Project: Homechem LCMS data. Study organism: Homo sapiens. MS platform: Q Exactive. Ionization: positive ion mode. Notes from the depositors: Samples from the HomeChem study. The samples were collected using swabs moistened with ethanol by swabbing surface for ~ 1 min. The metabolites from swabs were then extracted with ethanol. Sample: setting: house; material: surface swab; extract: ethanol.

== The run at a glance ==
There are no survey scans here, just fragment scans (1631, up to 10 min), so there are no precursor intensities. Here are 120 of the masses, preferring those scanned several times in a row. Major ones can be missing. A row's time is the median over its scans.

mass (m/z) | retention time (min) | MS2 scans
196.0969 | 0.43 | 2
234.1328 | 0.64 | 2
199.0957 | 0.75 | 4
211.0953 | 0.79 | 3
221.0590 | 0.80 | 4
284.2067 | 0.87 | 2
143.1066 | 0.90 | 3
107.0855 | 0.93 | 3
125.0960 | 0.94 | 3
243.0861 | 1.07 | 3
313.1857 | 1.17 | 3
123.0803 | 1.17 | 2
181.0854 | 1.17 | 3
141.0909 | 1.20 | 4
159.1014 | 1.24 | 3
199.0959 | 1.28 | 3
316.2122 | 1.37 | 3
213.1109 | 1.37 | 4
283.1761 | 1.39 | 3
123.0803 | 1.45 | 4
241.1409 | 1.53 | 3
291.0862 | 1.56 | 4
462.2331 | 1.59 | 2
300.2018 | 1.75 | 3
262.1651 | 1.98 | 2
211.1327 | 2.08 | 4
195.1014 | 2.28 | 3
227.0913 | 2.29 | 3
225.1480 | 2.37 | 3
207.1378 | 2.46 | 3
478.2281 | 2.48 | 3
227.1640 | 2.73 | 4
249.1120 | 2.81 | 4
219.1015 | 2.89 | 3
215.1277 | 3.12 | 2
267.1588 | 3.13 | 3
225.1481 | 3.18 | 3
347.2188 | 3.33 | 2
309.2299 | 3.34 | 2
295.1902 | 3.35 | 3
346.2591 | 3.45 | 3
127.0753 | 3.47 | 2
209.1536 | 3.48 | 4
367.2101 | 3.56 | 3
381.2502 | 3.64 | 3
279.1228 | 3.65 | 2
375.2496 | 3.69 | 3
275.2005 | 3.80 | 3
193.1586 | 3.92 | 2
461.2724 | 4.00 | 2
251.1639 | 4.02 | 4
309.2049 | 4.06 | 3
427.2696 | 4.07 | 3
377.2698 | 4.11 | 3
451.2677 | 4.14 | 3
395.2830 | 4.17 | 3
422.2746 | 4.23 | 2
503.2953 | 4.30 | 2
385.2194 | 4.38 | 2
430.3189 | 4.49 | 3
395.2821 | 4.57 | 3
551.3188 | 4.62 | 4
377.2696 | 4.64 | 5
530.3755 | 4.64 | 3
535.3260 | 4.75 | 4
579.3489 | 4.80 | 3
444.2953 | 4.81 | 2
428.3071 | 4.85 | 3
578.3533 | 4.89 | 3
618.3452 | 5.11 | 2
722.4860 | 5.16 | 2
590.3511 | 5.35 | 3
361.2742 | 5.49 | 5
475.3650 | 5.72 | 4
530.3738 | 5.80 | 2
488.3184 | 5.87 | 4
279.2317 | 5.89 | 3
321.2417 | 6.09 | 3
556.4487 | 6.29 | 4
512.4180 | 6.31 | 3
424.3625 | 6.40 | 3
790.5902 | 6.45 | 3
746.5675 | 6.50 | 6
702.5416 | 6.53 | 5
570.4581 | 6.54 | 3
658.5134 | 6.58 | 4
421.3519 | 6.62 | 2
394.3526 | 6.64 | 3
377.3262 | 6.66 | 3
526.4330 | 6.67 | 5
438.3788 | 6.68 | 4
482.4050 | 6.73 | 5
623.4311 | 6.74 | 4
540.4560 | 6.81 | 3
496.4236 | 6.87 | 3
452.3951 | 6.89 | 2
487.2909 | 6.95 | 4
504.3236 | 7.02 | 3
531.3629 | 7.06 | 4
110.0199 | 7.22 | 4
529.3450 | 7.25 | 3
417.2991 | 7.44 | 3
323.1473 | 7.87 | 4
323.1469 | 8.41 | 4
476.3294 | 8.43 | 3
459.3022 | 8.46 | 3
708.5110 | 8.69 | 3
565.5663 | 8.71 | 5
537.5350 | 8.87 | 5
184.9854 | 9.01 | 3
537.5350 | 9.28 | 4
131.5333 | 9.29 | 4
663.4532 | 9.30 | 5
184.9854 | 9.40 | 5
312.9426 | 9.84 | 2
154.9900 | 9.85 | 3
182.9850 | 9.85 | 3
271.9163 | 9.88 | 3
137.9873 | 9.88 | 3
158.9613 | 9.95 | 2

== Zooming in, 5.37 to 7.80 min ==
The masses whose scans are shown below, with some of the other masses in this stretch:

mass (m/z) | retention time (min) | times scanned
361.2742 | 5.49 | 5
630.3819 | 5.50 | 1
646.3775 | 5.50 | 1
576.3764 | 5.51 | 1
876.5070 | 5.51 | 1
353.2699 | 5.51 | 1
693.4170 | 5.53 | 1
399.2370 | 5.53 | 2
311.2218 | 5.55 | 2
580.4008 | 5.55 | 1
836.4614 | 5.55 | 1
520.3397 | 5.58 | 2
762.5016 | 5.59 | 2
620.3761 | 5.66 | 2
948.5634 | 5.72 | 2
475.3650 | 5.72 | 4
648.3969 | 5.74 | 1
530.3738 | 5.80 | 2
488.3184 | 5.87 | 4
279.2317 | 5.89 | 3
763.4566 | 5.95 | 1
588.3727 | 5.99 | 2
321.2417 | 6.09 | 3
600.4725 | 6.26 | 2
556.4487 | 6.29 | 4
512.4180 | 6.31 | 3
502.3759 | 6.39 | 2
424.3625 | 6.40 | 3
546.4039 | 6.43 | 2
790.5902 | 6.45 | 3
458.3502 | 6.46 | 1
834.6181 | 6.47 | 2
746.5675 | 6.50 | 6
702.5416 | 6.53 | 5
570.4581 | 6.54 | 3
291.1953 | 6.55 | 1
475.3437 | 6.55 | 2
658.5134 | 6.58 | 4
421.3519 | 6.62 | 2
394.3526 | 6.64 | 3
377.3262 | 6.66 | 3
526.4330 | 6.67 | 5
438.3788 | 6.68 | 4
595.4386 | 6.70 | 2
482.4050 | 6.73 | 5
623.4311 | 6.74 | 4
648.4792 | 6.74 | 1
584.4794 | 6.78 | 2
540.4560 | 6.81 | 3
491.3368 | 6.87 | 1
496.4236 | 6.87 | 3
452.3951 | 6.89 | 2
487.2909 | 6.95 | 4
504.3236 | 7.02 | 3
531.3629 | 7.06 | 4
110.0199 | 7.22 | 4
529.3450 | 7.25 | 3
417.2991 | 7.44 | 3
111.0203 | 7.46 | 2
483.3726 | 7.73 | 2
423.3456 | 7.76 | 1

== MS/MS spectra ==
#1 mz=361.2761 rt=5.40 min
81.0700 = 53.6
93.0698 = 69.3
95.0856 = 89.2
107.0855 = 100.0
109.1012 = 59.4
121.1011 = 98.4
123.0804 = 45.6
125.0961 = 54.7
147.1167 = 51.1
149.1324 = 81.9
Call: Fragments with one fitting formula: 149.1324 C11H17+, 147.1167 C11H15+, 123.0804 C8H11O+, 121.1011 C9H13+, 109.1012 C8H13+, 107.0855 C8H11+, 95.0856 C7H11+, 93.0698 C7H9+, 81.0700 C6H9+. Tentative formulas, best first: C20H41O3S+, score 0.36. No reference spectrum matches.

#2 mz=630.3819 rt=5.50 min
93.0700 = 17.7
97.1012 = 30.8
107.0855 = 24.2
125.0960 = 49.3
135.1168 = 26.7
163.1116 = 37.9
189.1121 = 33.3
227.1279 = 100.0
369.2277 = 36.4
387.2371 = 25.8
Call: C32H56NO11+; most likely C32H52O11 as [M+NH4]+. No structure assigned.
Peaks:
  93.0700 C7H9+
  97.1012 C7H13+
  107.0855 C8H11+
  135.1168 C10H15+
  163.1116 C11H15O+
  189.1121 C9H17O4+
  227.1279 C12H19O4+
  369.2277 C20H33O6+
  387.2371 C20H35O7+

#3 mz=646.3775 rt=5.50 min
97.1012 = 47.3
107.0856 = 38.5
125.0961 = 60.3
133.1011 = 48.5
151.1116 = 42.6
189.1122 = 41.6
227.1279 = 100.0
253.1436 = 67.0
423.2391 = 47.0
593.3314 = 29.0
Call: Fragments with one fitting formula: 151.1116 C10H15O+, 133.1011 C10H13+, 107.0856 C8H11+, 97.1012 C7H13+. Tentative formulas, best first: C32H56NO12+, score 0.23. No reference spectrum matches.

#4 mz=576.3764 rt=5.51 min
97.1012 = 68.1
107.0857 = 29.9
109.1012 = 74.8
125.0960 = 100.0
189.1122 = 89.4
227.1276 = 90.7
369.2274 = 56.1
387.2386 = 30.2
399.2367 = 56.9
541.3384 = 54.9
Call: Ion formula probably C29H54NO10+.
Peaks:
  97.1012 C7H13+
  107.0857 C8H11+
  109.1012 C8H13+
  189.1122 C9H17O4+
  227.1276 C12H19O4+
  369.2274 C20H33O6+
  387.2386 C20H35O7+ (loss of C9H19NO3)
  399.2367 C21H35O7+ (loss of C8H19NO3)
  541.3384 C29H49O9+ (loss of H2O + NH3)

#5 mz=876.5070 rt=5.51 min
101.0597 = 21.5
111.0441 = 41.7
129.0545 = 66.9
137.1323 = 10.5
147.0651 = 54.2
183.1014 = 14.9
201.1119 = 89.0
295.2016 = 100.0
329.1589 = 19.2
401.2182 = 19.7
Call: Fragments with one fitting formula: 147.0651 C6H11O4+, 137.1323 C10H17+, 129.0545 C6H9O3+, 111.0441 C6H7O2+, 101.0597 C5H9O2+. Formula: undetermined. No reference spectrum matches.

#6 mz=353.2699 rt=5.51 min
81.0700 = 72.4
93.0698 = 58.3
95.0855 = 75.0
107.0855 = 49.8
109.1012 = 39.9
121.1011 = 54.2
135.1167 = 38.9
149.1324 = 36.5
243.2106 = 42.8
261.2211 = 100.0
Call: A weak lead: MG 18:3, C21H36O4, [M+H]+.
Peaks:
  81.0700 C6H9+
  93.0698 C7H9+
  95.0855 C7H11+
  107.0855 C8H11+
  109.1012 C8H13+
  121.1011 C9H13+
  135.1167 C10H15+
  149.1324 C11H17+
  243.2106 C18H27+
  261.2211 C18H29O+ (loss of C3H8O3)

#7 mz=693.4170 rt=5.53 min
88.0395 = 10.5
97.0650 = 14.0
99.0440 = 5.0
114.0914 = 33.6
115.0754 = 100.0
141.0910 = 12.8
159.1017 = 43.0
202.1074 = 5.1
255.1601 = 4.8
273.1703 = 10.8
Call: Fragments with one fitting formula: 159.1017 C8H15O3+, 141.0910 C8H13O2+, 115.0754 C6H11O2+, 114.0914 C6H12NO+, 97.0650 C6H9O+, 88.0395 C3H6NO2+. Tentative formulas, best first: C33H61N2O13+, score 0.26. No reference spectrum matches.

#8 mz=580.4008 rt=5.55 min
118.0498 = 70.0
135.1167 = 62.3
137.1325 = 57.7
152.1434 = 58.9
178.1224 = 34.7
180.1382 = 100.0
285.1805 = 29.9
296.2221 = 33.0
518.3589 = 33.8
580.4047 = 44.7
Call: Ion formula probably C27H59NNaO10+. This ion alone may not settle the call.
Peaks:
  118.0498 C4H8NO3+
  135.1167 C10H15+
  137.1325 C10H17+
  152.1434 C10H18N+
  178.1224 C11H16NO+
  180.1382 C11H18NO+
  296.2221 C17H30NO3+
  580.4047 C27H59NNaO10+ (precursor)

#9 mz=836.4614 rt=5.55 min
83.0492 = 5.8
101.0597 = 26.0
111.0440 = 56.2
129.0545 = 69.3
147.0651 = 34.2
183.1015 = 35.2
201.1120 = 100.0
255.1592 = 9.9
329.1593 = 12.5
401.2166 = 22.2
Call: C40H70NO17+; most likely C40H66O17 as [M+NH4]+. No structure assigned.
Peaks:
  83.0492 C5H7O+
  101.0597 C5H9O2+
  111.0440 C6H7O2+
  129.0545 C6H9O3+
  147.0651 C6H11O4+
  183.1015 C10H15O3+
  201.1120 C10H17O4+
  255.1592 C14H23O4+
  329.1593 C16H25O7+
  401.2166 C20H33O8+
Structure candidates for C40H66O17 [M+NH4]+, most likely first:
  O=C(O)CCCCC(=O)OCCCCOC(=O)CCCCC(=O)OCCCCOC(=O)CCCCC(=O)OCCCCOC(=O)CCCCC(=O)OCCCCO (in silico) (0.20)
  not listed (0.80)

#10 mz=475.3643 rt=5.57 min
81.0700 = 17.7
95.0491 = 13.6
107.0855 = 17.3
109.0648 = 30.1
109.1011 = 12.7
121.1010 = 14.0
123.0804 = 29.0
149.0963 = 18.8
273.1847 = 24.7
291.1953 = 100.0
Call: Fragments with one fitting formula: 149.0963 C10H13O+, 123.0804 C8H11O+, 121.1010 C9H13+, 109.1011 C8H13+, 109.0648 C7H9O+, 107.0855 C8H11+, 95.0491 C6H7O+, 81.0700 C6H9+. Tentative formulas, best first: C27H47N4O3+, score 0.40. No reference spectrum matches.

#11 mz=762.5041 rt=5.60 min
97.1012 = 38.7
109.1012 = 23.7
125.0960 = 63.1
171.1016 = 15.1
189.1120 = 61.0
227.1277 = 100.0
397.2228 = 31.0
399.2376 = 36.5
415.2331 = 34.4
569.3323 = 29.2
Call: C39H72NO13+; most likely C39H68O13 as [M+NH4]+. No structure assigned.
Peaks:
  97.1012 C7H13+
  109.1012 C8H13+
  171.1016 C9H15O3+
  189.1120 C9H17O4+
  227.1277 C12H19O4+
  397.2228 C21H33O7+
  399.2376 C21H35O7+
  415.2331 C21H35O8+

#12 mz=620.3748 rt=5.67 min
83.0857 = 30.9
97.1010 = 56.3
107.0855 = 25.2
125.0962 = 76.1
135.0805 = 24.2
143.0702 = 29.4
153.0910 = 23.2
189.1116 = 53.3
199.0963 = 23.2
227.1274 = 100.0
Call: Ion formula probably C28H59O12S+. What was isolated is the M+1 isotope of that ion.

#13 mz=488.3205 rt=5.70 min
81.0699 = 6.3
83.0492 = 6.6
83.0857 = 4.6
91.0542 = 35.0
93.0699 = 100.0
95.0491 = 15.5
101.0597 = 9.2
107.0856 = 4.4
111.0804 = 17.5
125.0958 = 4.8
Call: Fragments with one fitting formula: 111.0804 C7H11O+, 101.0597 C5H9O2+, 95.0491 C6H7O+, 93.0699 C7H9+, 91.0542 C7H7+, 83.0492 C5H7O+, 81.0699 C6H9+. Often a marker: 91.0542 (benzyl or tropylium); isomers are possible. Tentative formulas, best first: C25H46NO8+, score 0.43. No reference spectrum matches.

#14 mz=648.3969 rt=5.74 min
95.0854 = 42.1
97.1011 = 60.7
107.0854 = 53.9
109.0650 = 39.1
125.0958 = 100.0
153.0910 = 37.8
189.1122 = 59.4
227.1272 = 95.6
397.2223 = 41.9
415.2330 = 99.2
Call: C32H58NO12+; most likely C32H54O12 as [M+NH4]+. No structure assigned. A better scan would help confirm this.
Peaks:
  95.0854 C7H11+
  97.1011 C7H13+
  107.0854 C8H11+
  109.0650 C7H9O+
  153.0910 C9H13O2+
  189.1122 C9H17O4+
  227.1272 C12H19O4+
  397.2223 C21H33O7+
  415.2330 C21H35O8+

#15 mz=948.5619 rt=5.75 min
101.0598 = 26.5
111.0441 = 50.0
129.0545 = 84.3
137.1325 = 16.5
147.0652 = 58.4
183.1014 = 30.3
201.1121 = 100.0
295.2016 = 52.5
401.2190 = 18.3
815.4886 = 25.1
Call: Fragments with one fitting formula: 147.0652 C6H11O4+, 137.1325 C10H17+, 129.0545 C6H9O3+, 111.0441 C6H7O2+, 101.0598 C5H9O2+. Formula: undetermined. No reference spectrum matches.

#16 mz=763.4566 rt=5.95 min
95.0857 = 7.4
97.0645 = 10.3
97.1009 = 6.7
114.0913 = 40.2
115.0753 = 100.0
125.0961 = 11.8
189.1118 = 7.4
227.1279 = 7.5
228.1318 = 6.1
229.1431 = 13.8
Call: Fragments with one fitting formula: 115.0753 C6H11O2+, 114.0913 C6H12NO+, 97.1009 C7H13+, 97.0645 C6H9O+, 95.0857 C7H11+. Formula: undetermined. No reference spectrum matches.

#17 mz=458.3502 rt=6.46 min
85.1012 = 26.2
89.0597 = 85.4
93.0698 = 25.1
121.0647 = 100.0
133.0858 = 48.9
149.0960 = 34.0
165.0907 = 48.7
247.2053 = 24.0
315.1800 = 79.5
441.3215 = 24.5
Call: C25H48NO6+; most likely C25H44O6 as [M+NH4]+. No structure assigned.
Peaks:
  85.1012 C6H13+
  93.0698 C7H9+
  121.0647 C8H9O+
  149.0960 C10H13O+
  165.0907 C10H13O2+
  247.2053 C17H27O+
  315.1800 C16H27O6+ (loss of C9H21N)
  441.3215 C25H45O6+ (loss of NH3)
Structure candidates for C25H44O6 [M+NH4]+, most likely first:
  CCCCCCC(C)(C)c1ccc(OCCOCCOCCOCCOCCO)cc1 (0.15)
  CCCCCCCCCc1ccc(OCCOCCOCCOCCOCCO)cc1 (0.12)
  not listed (0.73)

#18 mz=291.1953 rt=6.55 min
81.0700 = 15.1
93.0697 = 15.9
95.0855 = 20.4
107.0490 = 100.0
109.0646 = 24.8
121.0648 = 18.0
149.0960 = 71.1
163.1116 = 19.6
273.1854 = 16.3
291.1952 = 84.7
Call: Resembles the [M+H]+ spectrum of FA 18:4;O (m/z 293.2111); the precursor differs by -H2. That gives C18H26O3 ([M+H]+). Treat the relationship as a lead only.
Peaks:
  81.0700 C6H9+
  93.0697 C7H9+ (loss of C11H18O3)
  95.0855 C7H11+ (loss of C11H16O3)
  107.0490 C7H7O+ (loss of C11H20O2)
  109.0646 C7H9O+ (loss of C11H18O2)
  121.0648 C8H9O+ (loss of C10H18O2)
  149.0960 C10H13O+ (loss of C8H14O2)
  163.1116 C11H15O+ (loss of C7H12O2)
  273.1854 C18H25O2+ (loss of H2O)
  291.1952 C18H27O3+ (precursor)

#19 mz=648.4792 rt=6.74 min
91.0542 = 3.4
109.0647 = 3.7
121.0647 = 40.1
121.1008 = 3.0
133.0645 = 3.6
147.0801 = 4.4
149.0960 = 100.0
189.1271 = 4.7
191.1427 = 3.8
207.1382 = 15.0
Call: Fragments with one fitting formula: 149.0960 C10H13O+, 121.0647 C8H9O+. Tentative formulas, best first: C45H62NO2+, score 0.16. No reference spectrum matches.

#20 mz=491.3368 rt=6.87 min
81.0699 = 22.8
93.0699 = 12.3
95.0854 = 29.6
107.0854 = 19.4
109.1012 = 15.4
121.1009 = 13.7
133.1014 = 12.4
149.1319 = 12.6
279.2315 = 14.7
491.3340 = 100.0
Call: The ion is best explained as C29H47O6+.
Peaks:
  81.0699 C6H9+
  93.0699 C7H9+
  95.0854 C7H11+
  107.0854 C8H11+
  109.1012 C8H13+
  121.1009 C9H13+
  133.1014 C10H13+
  149.1319 C11H17+
  279.2315 C18H31O2+
  491.3340 C29H47O6+ (precursor)

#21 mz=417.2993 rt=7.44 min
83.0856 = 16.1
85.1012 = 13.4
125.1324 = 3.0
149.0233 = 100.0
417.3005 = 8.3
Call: Ion formula probably C26H41O4+.
Peaks:
  83.0856 C6H11+
  85.1012 C6H13+
  149.0233 C8H5O3+
  417.3005 C26H41O4+ (precursor)

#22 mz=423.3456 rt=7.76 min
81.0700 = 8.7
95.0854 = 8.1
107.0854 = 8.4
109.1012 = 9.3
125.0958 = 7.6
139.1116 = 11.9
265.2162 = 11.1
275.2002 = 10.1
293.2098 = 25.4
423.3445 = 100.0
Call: Fragments with one fitting formula: 139.1116 C9H15O+, 109.1012 C8H13+, 107.0854 C8H11+, 95.0854 C7H11+, 81.0700 C6H9+. Tentative formulas, best first: C26H47O4+, score 0.38. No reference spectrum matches.

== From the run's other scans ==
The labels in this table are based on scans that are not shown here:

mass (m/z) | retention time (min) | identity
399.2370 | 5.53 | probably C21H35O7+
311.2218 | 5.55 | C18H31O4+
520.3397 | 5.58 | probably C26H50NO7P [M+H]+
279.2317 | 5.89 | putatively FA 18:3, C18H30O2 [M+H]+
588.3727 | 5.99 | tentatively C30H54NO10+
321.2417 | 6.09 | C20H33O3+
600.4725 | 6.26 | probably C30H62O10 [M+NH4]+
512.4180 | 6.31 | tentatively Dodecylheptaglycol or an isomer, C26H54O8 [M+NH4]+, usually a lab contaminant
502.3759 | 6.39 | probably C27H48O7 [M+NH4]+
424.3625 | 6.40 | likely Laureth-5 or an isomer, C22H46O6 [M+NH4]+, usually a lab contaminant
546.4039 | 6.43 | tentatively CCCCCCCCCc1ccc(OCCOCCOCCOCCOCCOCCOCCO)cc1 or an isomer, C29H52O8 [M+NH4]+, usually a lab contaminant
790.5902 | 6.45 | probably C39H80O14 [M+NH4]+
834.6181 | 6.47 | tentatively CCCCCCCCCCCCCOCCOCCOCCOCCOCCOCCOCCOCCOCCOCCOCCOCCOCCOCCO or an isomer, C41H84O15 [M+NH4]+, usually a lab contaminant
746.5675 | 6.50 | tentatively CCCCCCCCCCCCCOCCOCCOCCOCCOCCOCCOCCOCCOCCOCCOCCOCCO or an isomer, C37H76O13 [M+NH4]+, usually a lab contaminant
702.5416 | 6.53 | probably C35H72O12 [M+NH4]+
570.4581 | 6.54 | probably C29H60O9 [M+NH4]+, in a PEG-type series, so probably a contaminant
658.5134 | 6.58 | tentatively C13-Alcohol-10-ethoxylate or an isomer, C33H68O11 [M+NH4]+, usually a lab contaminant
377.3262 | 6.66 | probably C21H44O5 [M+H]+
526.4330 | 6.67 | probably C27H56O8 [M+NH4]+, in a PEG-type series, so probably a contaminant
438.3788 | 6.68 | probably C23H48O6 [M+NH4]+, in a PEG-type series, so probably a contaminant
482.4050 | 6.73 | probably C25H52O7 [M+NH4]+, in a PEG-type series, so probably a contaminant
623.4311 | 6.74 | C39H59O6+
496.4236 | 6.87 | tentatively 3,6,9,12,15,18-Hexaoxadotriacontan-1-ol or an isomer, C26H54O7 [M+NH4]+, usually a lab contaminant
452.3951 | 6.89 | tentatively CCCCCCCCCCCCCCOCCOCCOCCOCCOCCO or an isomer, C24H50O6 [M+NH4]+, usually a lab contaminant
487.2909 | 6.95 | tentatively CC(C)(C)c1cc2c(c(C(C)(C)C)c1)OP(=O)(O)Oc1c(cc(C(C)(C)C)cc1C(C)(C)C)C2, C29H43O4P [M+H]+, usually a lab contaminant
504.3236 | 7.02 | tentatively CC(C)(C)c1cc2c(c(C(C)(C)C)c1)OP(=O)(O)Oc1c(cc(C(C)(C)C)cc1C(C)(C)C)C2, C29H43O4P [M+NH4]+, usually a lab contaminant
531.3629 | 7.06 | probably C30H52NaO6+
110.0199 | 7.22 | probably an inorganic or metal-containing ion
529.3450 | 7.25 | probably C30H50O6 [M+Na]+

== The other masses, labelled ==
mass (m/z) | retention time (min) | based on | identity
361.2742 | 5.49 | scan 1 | not assigned
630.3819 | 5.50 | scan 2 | probably C32H52O11 [M+NH4]+
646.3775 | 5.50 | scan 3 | not assigned
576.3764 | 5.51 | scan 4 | tentatively C29H54NO10+
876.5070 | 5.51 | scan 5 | not assigned
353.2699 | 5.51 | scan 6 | tentatively MG 18:3, C21H36O4 [M+H]+
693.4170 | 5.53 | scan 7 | not assigned
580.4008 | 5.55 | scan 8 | tentatively C27H59NNaO10+
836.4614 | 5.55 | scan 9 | probably C40H66O17 [M+NH4]+
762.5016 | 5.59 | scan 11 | probably C39H68O13 [M+NH4]+
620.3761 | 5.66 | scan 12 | perhaps an isotope peak of C28H59O12S+
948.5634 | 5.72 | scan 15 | not assigned
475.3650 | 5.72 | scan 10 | not assigned
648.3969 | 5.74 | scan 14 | probably C32H54O12 [M+NH4]+
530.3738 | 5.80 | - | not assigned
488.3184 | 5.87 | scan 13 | not assigned
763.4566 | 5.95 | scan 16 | not assigned
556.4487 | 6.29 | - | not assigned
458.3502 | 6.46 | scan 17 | probably C25H44O6 [M+NH4]+
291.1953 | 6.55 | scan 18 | probably C18H26O3 [M+H]+
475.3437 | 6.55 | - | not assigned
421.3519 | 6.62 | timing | probably [M+H]+ of the molecule that gives 438.3788 (C23H48O6), in a PEG-type series, so probably a contaminant
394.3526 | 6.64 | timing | probably [M+NH4]+ of the molecule that gives 377.3262 (C21H44O5)
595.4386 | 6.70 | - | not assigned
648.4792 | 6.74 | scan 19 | not assigned
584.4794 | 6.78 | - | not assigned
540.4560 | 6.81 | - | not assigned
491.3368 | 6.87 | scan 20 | C29H47O6+
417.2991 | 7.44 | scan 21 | tentatively C26H41O4+
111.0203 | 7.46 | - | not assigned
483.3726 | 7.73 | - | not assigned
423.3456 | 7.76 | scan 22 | not assigned

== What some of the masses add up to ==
- At 6.66 min, 2 masses probably come from one molecule, C21H44O5: 377.3262 [M+H]+ and 394.3526 [M+NH4]+.
- At 6.68 min, 2 masses probably come from one molecule, C23H48O6, in a PEG-type series, so probably a contaminant: 438.3788 [M+NH4]+ and 421.3519 [M+H]+.